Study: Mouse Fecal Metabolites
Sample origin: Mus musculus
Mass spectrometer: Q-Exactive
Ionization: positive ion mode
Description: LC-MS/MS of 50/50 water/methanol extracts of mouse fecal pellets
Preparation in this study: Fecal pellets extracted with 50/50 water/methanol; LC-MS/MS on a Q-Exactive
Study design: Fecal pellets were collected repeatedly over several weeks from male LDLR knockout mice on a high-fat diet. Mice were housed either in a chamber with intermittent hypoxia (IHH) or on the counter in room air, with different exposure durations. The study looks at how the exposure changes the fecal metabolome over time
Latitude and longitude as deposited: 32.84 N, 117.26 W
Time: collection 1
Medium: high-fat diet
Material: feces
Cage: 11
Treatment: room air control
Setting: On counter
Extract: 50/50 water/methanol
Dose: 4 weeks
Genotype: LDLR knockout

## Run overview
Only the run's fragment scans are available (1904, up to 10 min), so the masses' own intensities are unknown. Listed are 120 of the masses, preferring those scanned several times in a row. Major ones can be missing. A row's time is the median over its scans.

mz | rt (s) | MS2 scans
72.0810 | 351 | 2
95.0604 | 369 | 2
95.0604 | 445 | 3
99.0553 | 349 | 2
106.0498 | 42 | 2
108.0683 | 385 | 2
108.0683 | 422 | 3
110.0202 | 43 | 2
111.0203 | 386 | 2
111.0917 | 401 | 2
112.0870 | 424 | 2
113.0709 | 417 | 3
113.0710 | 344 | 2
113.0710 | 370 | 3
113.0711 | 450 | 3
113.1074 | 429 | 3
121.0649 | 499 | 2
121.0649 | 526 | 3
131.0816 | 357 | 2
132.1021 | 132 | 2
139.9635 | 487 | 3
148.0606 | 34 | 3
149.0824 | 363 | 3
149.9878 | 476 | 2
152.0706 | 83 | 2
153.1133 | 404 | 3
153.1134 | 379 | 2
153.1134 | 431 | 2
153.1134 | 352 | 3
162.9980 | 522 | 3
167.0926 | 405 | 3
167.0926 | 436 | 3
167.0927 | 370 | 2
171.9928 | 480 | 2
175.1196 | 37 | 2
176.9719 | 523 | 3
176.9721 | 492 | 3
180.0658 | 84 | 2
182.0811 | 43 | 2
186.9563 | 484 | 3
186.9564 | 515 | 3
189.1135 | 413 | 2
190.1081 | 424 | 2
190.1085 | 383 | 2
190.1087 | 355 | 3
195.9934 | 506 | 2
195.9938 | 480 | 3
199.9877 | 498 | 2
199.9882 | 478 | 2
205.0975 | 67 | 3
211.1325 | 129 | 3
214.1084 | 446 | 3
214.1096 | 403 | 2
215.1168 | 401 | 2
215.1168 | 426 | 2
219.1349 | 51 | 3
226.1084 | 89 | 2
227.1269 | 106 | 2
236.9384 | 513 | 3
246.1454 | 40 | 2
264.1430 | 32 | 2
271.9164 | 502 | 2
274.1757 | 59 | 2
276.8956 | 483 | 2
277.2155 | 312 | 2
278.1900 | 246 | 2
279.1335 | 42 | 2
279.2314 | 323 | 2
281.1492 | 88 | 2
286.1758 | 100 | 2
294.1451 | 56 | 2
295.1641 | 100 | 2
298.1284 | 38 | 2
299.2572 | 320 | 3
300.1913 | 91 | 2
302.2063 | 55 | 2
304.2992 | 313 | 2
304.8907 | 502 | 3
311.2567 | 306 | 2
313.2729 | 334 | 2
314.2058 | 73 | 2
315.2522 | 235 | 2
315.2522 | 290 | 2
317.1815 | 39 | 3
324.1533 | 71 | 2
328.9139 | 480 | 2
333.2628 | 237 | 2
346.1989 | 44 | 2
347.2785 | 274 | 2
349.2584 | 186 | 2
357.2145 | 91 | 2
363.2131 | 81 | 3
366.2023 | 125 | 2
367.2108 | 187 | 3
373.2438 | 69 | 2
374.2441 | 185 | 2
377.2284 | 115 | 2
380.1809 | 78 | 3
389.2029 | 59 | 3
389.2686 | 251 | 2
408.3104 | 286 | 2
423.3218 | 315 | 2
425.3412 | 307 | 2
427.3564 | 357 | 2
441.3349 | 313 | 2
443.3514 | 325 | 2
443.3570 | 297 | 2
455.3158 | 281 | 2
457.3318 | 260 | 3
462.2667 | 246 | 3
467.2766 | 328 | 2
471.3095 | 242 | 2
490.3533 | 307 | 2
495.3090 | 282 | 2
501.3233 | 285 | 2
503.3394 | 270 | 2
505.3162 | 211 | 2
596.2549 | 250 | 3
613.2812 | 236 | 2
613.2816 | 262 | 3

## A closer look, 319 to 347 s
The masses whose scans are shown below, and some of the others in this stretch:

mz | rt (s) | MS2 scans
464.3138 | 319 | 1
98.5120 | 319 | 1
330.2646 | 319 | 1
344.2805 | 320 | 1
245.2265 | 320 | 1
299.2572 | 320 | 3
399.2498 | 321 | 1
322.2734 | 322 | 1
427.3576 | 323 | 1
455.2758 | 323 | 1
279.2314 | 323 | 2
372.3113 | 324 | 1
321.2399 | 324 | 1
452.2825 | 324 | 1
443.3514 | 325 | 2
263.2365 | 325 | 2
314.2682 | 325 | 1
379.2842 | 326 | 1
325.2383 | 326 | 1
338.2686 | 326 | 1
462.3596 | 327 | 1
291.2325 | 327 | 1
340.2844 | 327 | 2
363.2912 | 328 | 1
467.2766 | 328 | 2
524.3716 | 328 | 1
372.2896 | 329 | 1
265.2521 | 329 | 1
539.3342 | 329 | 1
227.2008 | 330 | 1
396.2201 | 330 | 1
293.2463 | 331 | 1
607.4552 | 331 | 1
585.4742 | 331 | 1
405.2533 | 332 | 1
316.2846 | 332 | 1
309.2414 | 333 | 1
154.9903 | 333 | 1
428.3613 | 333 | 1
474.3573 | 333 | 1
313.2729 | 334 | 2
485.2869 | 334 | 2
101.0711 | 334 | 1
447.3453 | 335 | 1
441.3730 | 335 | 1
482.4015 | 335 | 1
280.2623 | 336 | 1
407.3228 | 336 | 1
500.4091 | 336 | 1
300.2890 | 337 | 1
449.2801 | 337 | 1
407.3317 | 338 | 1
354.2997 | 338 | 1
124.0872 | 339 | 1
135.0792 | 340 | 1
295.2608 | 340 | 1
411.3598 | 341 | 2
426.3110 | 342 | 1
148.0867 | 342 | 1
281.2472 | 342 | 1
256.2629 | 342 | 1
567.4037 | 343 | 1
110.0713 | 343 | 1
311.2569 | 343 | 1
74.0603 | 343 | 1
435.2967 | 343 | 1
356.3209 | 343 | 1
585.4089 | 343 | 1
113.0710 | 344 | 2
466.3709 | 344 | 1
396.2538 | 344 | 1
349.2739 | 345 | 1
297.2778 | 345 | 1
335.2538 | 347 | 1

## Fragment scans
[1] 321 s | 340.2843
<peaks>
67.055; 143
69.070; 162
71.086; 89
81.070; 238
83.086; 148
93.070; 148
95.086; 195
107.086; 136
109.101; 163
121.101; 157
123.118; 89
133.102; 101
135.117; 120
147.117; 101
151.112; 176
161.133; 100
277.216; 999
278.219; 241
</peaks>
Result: Ion C20H38NO3+, likely [M+NH4]+ of C20H34O3; structure open. Estimated probability 0.86.
Peaks: 67.055 = C5H7+ | 69.070 = C5H9+ | 71.086 = C5H11+ | 81.070 = C6H9+ | 83.086 = C6H11+ | 93.070 = C7H9+ | 95.086 = C7H11+ | 107.086 = C8H11+ | 109.101 = C8H13+ | 121.101 = C9H13+ | 123.118 = C9H15+ | 133.102 = C10H13+ | 135.117 = C10H15+ | 147.117 = C11H15+ | 151.112 = C10H15O+ | 161.133 = C12H17+ | 277.216 = C18H29O2+

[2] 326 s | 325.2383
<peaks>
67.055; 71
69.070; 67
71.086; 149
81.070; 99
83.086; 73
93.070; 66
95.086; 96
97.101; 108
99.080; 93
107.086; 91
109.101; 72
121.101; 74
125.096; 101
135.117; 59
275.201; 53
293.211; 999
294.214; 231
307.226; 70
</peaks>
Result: Tentatively the lipid FA 18:3;O2 methyl ester (C19H32O4, [M+H]+). Estimated probability 0.65.
Peaks: 67.055 = C5H7+ | 69.070 = C5H9+ | 71.086 = C5H11+ | 81.070 = C6H9+ | 83.086 = C6H11+ | 93.070 = C7H9+ | 95.086 = C7H11+ | 97.101 = C7H13+ | 99.080 = C6H11O+ | 107.086 = C8H11+ | 109.101 = C8H13+ | 121.101 = C9H13+ | 125.096 = C8H13O+ | 135.117 = C10H15+ | 275.201 = C18H27O2+ | 293.211 = C18H29O3+ loss of CH4O | 307.226 = C19H31O3+ loss of H2O

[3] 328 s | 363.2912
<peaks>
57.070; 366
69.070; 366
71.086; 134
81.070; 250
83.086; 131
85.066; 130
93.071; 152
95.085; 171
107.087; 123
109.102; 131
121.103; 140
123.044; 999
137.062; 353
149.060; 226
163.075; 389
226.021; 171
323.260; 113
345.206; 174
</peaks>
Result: Ion formula probably C23H39O3+. Estimated probability 0.56.
Possible structures for C23H38O3 [M+H]+ (probability): 2-[(Z,2R)-2-hydroxyheptadec-8-enyl]benzene-1,4-diol, CCCCCCCCC=CCCCCCC(O)Cc1cc(O)ccc1O, p=0.05 | Hansfordiol G, CCC(O)CCCCCC=CCCCCCCCc1cc(O)cc(O)c1, p=0.04 | Hansfordiol E, CC(O)CCCCCCC=CCCCCCCCc1cc(O)cc(O)c1, p=0.04 | something else, p=0.87
Peaks: 57.070 = C4H9+ | 69.070 = C5H9+ | 71.086 = C5H11+ | 81.070 = C6H9+ | 83.086 = C6H11+ | 85.066 = C5H9O+ | 93.071 = C7H9+ | 95.085 = C7H11+ | 107.087 = C8H11+ | 109.102 = C8H13+ | 121.103 = C9H13+ | 123.044 = C7H7O2+ | 149.060 = C9H9O2+ | 163.075 = C10H11O2+ | 323.260 = C20H35O3+ loss of C3H4

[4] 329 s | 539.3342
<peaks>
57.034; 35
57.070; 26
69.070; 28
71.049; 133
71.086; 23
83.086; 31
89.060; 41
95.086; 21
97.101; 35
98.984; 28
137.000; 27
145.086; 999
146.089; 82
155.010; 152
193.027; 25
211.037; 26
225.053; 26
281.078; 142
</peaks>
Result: Ion formula probably C26H52O9P+.
Peaks: 71.049 = C4H7O+ | 89.060 = C4H9O2+ | 145.086 = C7H13O3+ | 155.010 = C3H8O5P+ | 281.078 = C10H18O7P+

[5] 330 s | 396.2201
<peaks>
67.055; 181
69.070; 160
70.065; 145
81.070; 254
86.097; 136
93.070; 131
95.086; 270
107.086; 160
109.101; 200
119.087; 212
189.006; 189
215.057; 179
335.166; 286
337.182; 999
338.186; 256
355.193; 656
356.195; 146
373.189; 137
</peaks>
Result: Tentative formulas, best first: C21H34NO4S+, score 0.56. If right, neutral C21H33NO4S, [M+H]+. Under C21H34NO4S+: peaks explained: 355.193 C19H31O4S+, 337.182 C19H29O3S+, 335.166 C19H27O3S+, 119.087 C9H11+, 109.101 C8H13+, 107.086 C8H11+, 95.086 C7H11+, 93.070 C7H9+, 86.097 C5H12N+, 81.070 C6H9+, 70.065 C4H8N+, 69.070 C5H9+, 67.055 C5H7+.

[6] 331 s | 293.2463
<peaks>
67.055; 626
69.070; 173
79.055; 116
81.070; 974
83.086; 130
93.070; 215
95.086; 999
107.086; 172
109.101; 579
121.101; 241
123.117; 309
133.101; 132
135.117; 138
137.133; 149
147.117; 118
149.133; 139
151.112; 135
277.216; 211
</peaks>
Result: Tentatively the lipid FA 18:3 methyl ester (C19H32O2, [M+H]+). A better scan would help confirm this. Estimated probability 0.53.
Peaks: 67.055 = C5H7+ | 69.070 = C5H9+ | 79.055 = C6H7+ | 81.070 = C6H9+ | 83.086 = C6H11+ | 93.070 = C7H9+ | 95.086 = C7H11+ | 107.086 = C8H11+ | 109.101 = C8H13+ | 121.101 = C9H13+ | 123.117 = C9H15+ | 133.101 = C10H13+ | 135.117 = C10H15+ | 137.133 = C10H17+ | 147.117 = C11H15+ | 149.133 = C11H17+ | 151.112 = C10H15O+ | 277.216 = C18H29O2+ loss of CH4

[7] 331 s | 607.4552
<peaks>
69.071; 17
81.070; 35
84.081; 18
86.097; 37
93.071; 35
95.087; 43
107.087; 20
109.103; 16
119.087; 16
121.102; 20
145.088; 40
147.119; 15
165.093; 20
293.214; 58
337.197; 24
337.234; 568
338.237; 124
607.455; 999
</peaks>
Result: Ion formula probably C34H64NaO7+.
Peaks: 81.070 = C6H9+ | 93.071 = C7H9+ | 95.087 = C7H11+ | 293.214 = C18H29O3+ | 337.197 = C17H30NaO5+ | 607.455 = precursor

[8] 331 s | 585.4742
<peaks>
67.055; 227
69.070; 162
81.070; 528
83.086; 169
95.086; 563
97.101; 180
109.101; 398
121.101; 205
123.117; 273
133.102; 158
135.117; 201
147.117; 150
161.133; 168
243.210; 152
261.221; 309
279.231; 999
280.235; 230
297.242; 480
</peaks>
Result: Ion formula probably C34H65O7+.
Peaks: 67.055 = C5H7+ | 69.070 = C5H9+ | 81.070 = C6H9+ | 83.086 = C6H11+ | 95.086 = C7H11+ | 97.101 = C7H13+ | 109.101 = C8H13+ | 121.101 = C9H13+ | 123.117 = C9H15+ | 133.102 = C10H13+ | 135.117 = C10H15+ | 147.117 = C11H15+ | 161.133 = C12H17+ | 243.210 = C18H27+ | 261.221 = C18H29O+ | 279.231 = C18H31O2+ | 297.242 = C18H33O3+

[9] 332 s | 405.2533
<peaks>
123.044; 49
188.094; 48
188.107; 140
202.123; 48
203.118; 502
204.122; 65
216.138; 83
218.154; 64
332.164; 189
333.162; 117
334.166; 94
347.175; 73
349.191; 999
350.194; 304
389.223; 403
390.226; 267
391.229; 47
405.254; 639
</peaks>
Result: Ion C26H33N2O2+, likely [M+H]+ of C26H32N2O2; structure open. A better scan would help confirm this. Estimated probability 0.77.
Peaks: 123.044 = C7H7O2+ | 188.107 = C12H14NO+ | 202.123 = C13H16NO+ | 203.118 = C12H15N2O+ | 216.138 = C14H18NO+ | 218.154 = C14H20NO+ | 332.164 = C22H22NO2+ loss of C4H11N | 333.162 = C21H21N2O2+ loss of C5H12 | 347.175 = C22H23N2O2+ loss of C4H10 | 349.191 = C22H25N2O2+ loss of C4H8 | 389.223 = C25H29N2O2+ loss of CH4 | 405.254 = precursor

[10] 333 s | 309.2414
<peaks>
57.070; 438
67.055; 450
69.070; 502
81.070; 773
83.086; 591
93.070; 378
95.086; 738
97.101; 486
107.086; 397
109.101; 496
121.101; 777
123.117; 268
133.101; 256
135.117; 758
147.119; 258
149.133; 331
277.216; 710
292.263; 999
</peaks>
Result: The ion is C19H33O3+. Estimated probability 1.00. Class: Fatty Acyls.
Peaks: 57.070 = C4H9+ | 67.055 = C5H7+ | 69.070 = C5H9+ | 81.070 = C6H9+ | 83.086 = C6H11+ | 93.070 = C7H9+ | 95.086 = C7H11+ | 97.101 = C7H13+ | 107.086 = C8H11+ | 109.101 = C8H13+ | 121.101 = C9H13+ | 123.117 = C9H15+ | 133.101 = C10H13+ | 135.117 = C10H15+ | 149.133 = C11H17+ | 277.216 = C18H29O2+ loss of CH4O

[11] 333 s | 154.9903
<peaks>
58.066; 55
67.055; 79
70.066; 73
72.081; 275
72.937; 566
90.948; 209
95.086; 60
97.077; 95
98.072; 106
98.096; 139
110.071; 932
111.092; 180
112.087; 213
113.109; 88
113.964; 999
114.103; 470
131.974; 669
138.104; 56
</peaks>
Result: Probably not a sample metabolite as such: iron adduct ion, FeC4H7N2O+. Estimated probability 0.95.

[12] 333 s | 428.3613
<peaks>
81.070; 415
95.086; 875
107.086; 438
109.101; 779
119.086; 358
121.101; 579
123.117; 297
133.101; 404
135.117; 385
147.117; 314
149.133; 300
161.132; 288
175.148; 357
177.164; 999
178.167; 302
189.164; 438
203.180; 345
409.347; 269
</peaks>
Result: The ion is C29H47O2+. What was isolated is the M+1 isotope of that ion. Estimated probability 0.97.

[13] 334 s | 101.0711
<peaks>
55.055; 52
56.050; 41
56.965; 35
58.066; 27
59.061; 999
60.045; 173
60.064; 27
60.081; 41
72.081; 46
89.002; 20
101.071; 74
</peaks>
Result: Ion C4H9N2O+, likely [M+H]+ of C4H8N2O; structure open. Estimated probability 0.86. Class: Carboxylic acids and derivatives. A better scan would help confirm this.
Possible structures for C4H8N2O [M+H]+ (probability): CC(=O)N(C)C=N (in silico), p=0.18 | something else, p=0.82
Peaks: 56.050 = C3H6N+ loss of CH3NO | 59.061 = C2H7N2+ loss of C2H2O | 60.045 = C2H6NO+ loss of C2H3N | 101.071 = precursor

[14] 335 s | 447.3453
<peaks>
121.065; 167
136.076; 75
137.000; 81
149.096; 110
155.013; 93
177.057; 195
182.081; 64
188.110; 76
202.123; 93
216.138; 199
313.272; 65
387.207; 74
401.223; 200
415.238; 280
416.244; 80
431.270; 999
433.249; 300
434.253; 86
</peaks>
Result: Ion formula probably C28H47O4+. A better scan would help confirm this. Much of the strong signal is not assigned to this ion.

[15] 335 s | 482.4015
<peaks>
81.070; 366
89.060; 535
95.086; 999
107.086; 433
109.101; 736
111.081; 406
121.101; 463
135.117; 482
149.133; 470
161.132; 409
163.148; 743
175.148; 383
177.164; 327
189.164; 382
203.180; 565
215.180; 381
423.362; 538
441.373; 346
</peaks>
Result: The ion is C25H56NO7+. Estimated probability 0.98. Class: Organooxygen compounds. A better scan would help confirm this.
Peaks: 81.070 = C6H9+ | 95.086 = C7H11+ | 107.086 = C8H11+ | 109.101 = C8H13+ | 111.081 = C7H11O+ | 121.101 = C9H13+ | 135.117 = C10H15+ | 149.133 = C11H17+ | 161.132 = C12H17+ | 163.148 = C12H19+ | 175.148 = C13H19+ | 177.164 = C13H21+ | 189.164 = C14H21+ | 203.180 = C15H23+ | 215.180 = C16H23+

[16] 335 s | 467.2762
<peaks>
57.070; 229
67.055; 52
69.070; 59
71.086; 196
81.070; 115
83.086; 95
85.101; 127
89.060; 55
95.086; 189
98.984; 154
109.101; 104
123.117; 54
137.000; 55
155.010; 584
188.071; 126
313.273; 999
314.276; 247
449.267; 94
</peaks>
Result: Ion formula probably C22H44O8P+. Estimated probability 0.68.
Peaks: 57.070 = C4H9+ | 67.055 = C5H7+ | 69.070 = C5H9+ | 71.086 = C5H11+ | 81.070 = C6H9+ | 83.086 = C6H11+ | 85.101 = C6H13+ | 89.060 = C4H9O2+ | 95.086 = C7H11+ | 98.984 = H4O4P+ | 109.101 = C8H13+ | 123.117 = C9H15+ | 137.000 = C3H6O4P+ | 155.010 = C3H8O5P+ | 313.273 = C19H37O3+ | 449.267 = C22H42O7P+ loss of H2O

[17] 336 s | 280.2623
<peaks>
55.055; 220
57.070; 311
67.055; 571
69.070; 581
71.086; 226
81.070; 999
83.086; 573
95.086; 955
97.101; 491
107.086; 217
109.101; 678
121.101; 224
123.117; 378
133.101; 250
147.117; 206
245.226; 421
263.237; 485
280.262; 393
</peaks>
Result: Tentatively the lipid FA 18:2 amide (C18H33NO, [M+H]+). Estimated probability 0.66.
Peaks: 55.055 = C4H7+ | 57.070 = C4H9+ | 67.055 = C5H7+ | 69.070 = C5H9+ | 71.086 = C5H11+ | 81.070 = C6H9+ | 83.086 = C6H11+ | 95.086 = C7H11+ | 97.101 = C7H13+ | 107.086 = C8H11+ | 109.101 = C8H13+ | 121.101 = C9H13+ | 123.117 = C9H15+ | 133.101 = C10H13+ | 147.117 = C11H15+ | 245.226 = C18H29+ loss of H2O + NH3 | 263.237 = C18H31O+ loss of NH3 | 280.262 = precursor

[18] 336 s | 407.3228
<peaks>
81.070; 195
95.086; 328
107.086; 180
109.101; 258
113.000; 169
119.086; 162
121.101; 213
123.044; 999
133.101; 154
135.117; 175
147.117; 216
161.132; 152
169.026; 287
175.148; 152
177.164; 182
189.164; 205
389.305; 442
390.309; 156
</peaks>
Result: Small ions: 135.117 C10H15+, 133.101 C10H13+, 119.086 C9H11+.

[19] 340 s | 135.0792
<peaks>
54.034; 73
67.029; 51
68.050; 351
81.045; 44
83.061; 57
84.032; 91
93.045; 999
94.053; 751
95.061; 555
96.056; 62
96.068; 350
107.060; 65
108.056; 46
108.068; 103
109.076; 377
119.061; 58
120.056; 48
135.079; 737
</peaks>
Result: The ion is C9H11O+. A better scan would help confirm this. Much of the strong signal is not assigned to this ion.

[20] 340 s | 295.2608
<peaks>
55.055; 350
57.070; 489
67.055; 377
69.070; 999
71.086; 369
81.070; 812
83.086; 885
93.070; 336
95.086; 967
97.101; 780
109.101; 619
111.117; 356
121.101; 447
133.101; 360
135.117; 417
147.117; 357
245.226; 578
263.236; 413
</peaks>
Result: Tentatively the lipid FA 18:1;O methyl ester (C19H36O3, [M+H-H2O]+). Estimated probability 0.65.
Peaks: 55.055 = C4H7+ | 57.070 = C4H9+ | 67.055 = C5H7+ | 69.070 = C5H9+ | 71.086 = C5H11+ | 81.070 = C6H9+ | 83.086 = C6H11+ | 93.070 = C7H9+ | 95.086 = C7H11+ | 97.101 = C7H13+ | 109.101 = C8H13+ | 111.117 = C8H15+ | 121.101 = C9H13+ | 133.101 = C10H13+ | 135.117 = C10H15+ | 147.117 = C11H15+ | 245.226 = C18H29+ | 263.236 = C18H31O+ loss of CH4O

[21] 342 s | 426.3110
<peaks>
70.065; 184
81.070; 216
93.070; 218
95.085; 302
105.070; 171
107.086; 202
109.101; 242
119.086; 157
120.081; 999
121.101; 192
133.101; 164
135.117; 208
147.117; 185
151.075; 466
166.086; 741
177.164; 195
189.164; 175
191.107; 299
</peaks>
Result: Tentative formulas, best first: C26H40N3O2+, score 0.11. Small ions: 135.117 C10H15+, 70.065 C4H8N+.

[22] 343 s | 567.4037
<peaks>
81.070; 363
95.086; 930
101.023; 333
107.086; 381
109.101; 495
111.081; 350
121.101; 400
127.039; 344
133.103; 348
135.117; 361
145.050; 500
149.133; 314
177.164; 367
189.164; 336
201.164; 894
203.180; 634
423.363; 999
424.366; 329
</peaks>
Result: The ion is C36H55O5+. Estimated probability 0.97. Class: Prenol lipids.
Peaks: 81.070 = C6H9+ | 95.086 = C7H11+ | 101.023 = C4H5O3+ | 107.086 = C8H11+ | 109.101 = C8H13+ | 111.081 = C7H11O+ | 121.101 = C9H13+ | 127.039 = C6H7O3+ | 135.117 = C10H15+ | 145.050 = C6H9O4+ | 149.133 = C11H17+ | 177.164 = C13H21+ | 189.164 = C14H21+ | 201.164 = C15H21+ | 203.180 = C15H23+ | 423.363 = C30H47O+

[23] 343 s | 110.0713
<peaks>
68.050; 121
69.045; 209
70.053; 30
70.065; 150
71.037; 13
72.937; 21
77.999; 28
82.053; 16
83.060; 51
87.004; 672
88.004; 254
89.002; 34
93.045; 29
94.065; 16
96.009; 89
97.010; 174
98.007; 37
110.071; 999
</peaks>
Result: The ion is C5H8N3+. A better scan would help confirm this.

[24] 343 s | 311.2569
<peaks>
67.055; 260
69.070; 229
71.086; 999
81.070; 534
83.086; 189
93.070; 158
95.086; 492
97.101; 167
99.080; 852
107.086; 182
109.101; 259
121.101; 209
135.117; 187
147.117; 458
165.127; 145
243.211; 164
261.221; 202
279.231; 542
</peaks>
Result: Tentatively the lipid FA 18:2;O methyl ester (C19H34O3, [M+H]+). Estimated probability 0.65.
Peaks: 67.055 = C5H7+ | 69.070 = C5H9+ | 71.086 = C5H11+ | 81.070 = C6H9+ | 83.086 = C6H11+ | 93.070 = C7H9+ | 95.086 = C7H11+ | 97.101 = C7H13+ | 99.080 = C6H11O+ | 107.086 = C8H11+ | 109.101 = C8H13+ | 121.101 = C9H13+ | 135.117 = C10H15+ | 147.117 = C11H15+ | 165.127 = C11H17O+ | 243.211 = C18H27+ | 261.221 = C18H29O+ | 279.231 = C18H31O2+ loss of CH4O

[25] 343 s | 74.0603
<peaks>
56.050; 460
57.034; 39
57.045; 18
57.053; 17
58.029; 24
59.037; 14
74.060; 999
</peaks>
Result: Ion C3H8NO+, likely [M+H]+ of C3H7NO; structure open. Estimated probability 0.96.
Possible structures for C3H7NO [M+H]+ (probability): Aminoacetone, CC(=O)CN, p=0.42 | Acetone oxime, CC(C)=NO, p=0.06 | N-Methylacetamide, CNC(C)=O, p=0.03 | 3-Aminopropanal, NCCC=O, p=0.03 | something else, p=0.46
Peaks: 56.050 = C3H6N+ loss of H2O | 57.034 = C3H5O+ loss of NH3 | 58.029 = C2H4NO+ loss of CH4 | 74.060 = precursor

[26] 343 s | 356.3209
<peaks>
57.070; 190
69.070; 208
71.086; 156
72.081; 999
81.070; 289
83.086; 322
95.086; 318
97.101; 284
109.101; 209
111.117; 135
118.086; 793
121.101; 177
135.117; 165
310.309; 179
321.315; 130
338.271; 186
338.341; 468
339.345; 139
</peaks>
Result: Small ions: 118.086 C5H12NO2+, 111.117 C8H15+, 109.101 C8H13+, 97.101 C7H13+, 83.086 C6H11+, 72.081 C4H10N+, 71.086 C5H11+, 69.070 C5H9+, 57.070 C4H9+.

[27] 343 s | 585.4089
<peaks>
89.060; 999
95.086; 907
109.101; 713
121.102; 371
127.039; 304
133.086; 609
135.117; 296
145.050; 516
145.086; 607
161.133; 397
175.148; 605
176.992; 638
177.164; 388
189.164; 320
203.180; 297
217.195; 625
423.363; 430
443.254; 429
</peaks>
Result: Tentative formulas, best first: C31H57N2O8+, score 0.12. Small ions: 121.102 C9H13+, 109.101 C8H13+, 89.060 C4H9O2+.

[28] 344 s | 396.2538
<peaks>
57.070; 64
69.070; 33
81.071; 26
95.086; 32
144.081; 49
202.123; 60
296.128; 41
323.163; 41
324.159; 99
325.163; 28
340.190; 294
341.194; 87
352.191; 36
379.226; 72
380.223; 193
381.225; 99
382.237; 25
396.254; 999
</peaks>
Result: Ion formula probably C25H34NO3+. Estimated probability 0.54.
Peaks: 57.070 = C4H9+ | 69.070 = C5H9+ | 81.071 = C6H9+ | 95.086 = C7H11+ | 144.081 = C10H10N+ | 202.123 = C13H16NO+ | 296.128 = C18H18NO3+ | 323.163 = C21H23O3+ loss of C4H11N | 324.159 = C20H22NO3+ loss of C5H12 | 340.190 = C21H26NO3+ loss of C4H8 | 352.191 = C22H26NO3+ loss of C3H8 | 379.226 = C25H31O3+ loss of NH3 | 380.223 = C24H30NO3+ loss of CH4 | 382.237 = C24H32NO3+ loss of CH2 | 396.254 = precursor

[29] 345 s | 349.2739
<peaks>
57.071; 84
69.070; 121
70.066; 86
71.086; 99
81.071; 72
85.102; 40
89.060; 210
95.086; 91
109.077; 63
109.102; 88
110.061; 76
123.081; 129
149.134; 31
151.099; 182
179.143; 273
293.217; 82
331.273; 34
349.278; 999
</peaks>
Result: Small ions: 109.102 C8H13+, 109.077 C6H9N2+, 95.086 C7H11+, 89.060 C4H9O2+, 85.102 C6H13+, 81.071 C6H9+, 71.086 C5H11+, 70.066 C4H8N+, 69.070 C5H9+, 57.071 C4H9+.

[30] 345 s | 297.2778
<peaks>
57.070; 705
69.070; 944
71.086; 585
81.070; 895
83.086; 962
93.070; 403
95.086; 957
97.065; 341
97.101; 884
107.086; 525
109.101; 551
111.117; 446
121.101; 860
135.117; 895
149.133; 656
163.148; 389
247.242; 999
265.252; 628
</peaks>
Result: Tentatively the lipid FA 18:1 methyl ester (C19H36O2, [M+H]+). Estimated probability 0.65.
Peaks: 57.070 = C4H9+ | 69.070 = C5H9+ | 71.086 = C5H11+ | 81.070 = C6H9+ | 83.086 = C6H11+ | 93.070 = C7H9+ | 95.086 = C7H11+ | 97.065 = C6H9O+ | 97.101 = C7H13+ | 107.086 = C8H11+ | 109.101 = C8H13+ | 111.117 = C8H15+ | 121.101 = C9H13+ | 135.117 = C10H15+ | 149.133 = C11H17+ | 163.148 = C12H19+ | 247.242 = C18H31+ | 265.252 = C18H33O+ loss of CH4O

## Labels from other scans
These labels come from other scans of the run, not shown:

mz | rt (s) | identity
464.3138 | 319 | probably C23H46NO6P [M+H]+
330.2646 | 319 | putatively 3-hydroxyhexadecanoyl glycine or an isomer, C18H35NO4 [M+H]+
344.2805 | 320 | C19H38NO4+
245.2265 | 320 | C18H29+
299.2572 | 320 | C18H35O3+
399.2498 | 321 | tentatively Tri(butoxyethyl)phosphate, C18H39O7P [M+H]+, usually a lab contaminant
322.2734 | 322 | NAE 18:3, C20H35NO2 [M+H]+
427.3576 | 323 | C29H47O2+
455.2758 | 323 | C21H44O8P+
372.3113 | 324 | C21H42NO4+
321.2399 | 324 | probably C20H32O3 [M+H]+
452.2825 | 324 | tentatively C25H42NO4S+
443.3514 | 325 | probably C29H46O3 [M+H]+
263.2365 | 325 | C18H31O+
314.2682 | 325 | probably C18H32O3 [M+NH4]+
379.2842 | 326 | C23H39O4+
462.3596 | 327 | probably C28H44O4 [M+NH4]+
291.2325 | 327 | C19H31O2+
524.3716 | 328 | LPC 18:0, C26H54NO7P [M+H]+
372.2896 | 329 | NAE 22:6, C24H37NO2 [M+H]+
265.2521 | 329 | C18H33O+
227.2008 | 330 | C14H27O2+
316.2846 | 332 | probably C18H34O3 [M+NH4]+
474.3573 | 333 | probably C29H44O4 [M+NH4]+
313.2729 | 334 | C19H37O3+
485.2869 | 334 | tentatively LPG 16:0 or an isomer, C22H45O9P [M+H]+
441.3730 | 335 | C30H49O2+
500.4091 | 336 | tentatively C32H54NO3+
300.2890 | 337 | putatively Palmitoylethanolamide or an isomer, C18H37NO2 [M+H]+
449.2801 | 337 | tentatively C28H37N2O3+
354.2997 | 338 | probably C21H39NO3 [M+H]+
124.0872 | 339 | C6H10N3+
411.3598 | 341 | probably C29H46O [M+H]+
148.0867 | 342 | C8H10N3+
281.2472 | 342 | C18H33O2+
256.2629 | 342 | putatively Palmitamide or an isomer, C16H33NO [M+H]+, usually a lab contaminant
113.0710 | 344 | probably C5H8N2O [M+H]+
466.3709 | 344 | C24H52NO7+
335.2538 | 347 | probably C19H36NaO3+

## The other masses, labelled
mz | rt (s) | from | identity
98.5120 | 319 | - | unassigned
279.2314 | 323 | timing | probably [M+H-H2O]+ of the molecule that gives 314.2682 (C18H32O3)
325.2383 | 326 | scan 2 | tentatively FA 18:3;O2 methyl ester, C19H32O4 [M+H]+
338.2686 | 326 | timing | probably [M+NH4]+ of the molecule that gives 321.2399 (C20H32O3)
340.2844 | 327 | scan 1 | probably C20H34O3 [M+NH4]+
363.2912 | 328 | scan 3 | tentatively C23H39O3+
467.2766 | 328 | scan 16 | tentatively C22H44O8P+
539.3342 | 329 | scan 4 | tentatively C26H52O9P+
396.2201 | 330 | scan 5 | unassigned
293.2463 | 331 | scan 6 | tentatively FA 18:3 methyl ester, C19H32O2 [M+H]+
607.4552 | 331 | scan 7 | tentatively C34H64NaO7+
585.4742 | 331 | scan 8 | tentatively C34H65O7+
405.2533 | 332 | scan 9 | probably C26H32N2O2 [M+H]+
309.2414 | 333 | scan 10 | C19H33O3+
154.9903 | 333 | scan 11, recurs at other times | probably an iron adduct ion (perhaps background, or a peak's tail)
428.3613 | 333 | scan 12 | perhaps an isotope peak of C29H47O2+
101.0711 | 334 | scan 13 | probably C4H8N2O [M+H]+
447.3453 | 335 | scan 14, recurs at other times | tentatively C28H47O4+ (the spectrum may be mixed) (perhaps background, or a peak's tail)
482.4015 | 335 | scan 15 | probably C25H56NO7+
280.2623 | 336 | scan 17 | tentatively FA 18:2 amide, C18H33NO [M+H]+
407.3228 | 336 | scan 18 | unassigned
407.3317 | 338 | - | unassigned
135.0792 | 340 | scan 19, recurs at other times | probably C9H11O+ (the spectrum may be mixed) (perhaps background, or a peak's tail)
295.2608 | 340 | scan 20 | tentatively FA 18:1;O methyl ester, C19H36O3 [M+H-H2O]+
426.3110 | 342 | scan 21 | unassigned
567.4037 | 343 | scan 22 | C36H55O5+
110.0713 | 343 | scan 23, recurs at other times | probably C5H8N3+ (perhaps background, or a peak's tail)
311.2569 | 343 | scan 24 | tentatively FA 18:2;O methyl ester, C19H34O3 [M+H]+
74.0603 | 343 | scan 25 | probably C3H7NO [M+H]+
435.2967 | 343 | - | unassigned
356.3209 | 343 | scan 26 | unassigned
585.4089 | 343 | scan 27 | unassigned
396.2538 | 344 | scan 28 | tentatively C25H34NO3+
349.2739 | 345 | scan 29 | unassigned
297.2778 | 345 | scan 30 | tentatively FA 18:1 methyl ester, C19H36O2 [M+H]+

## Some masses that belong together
- At 324 s, 2 masses probably come from one molecule, C20H32O3: 321.2399 [M+H]+ and 338.2686 [M+NH4]+.
- At 325 s, 2 masses probably come from one molecule, C18H32O3: 314.2682 [M+NH4]+ and 279.2314 [M+H-H2O]+.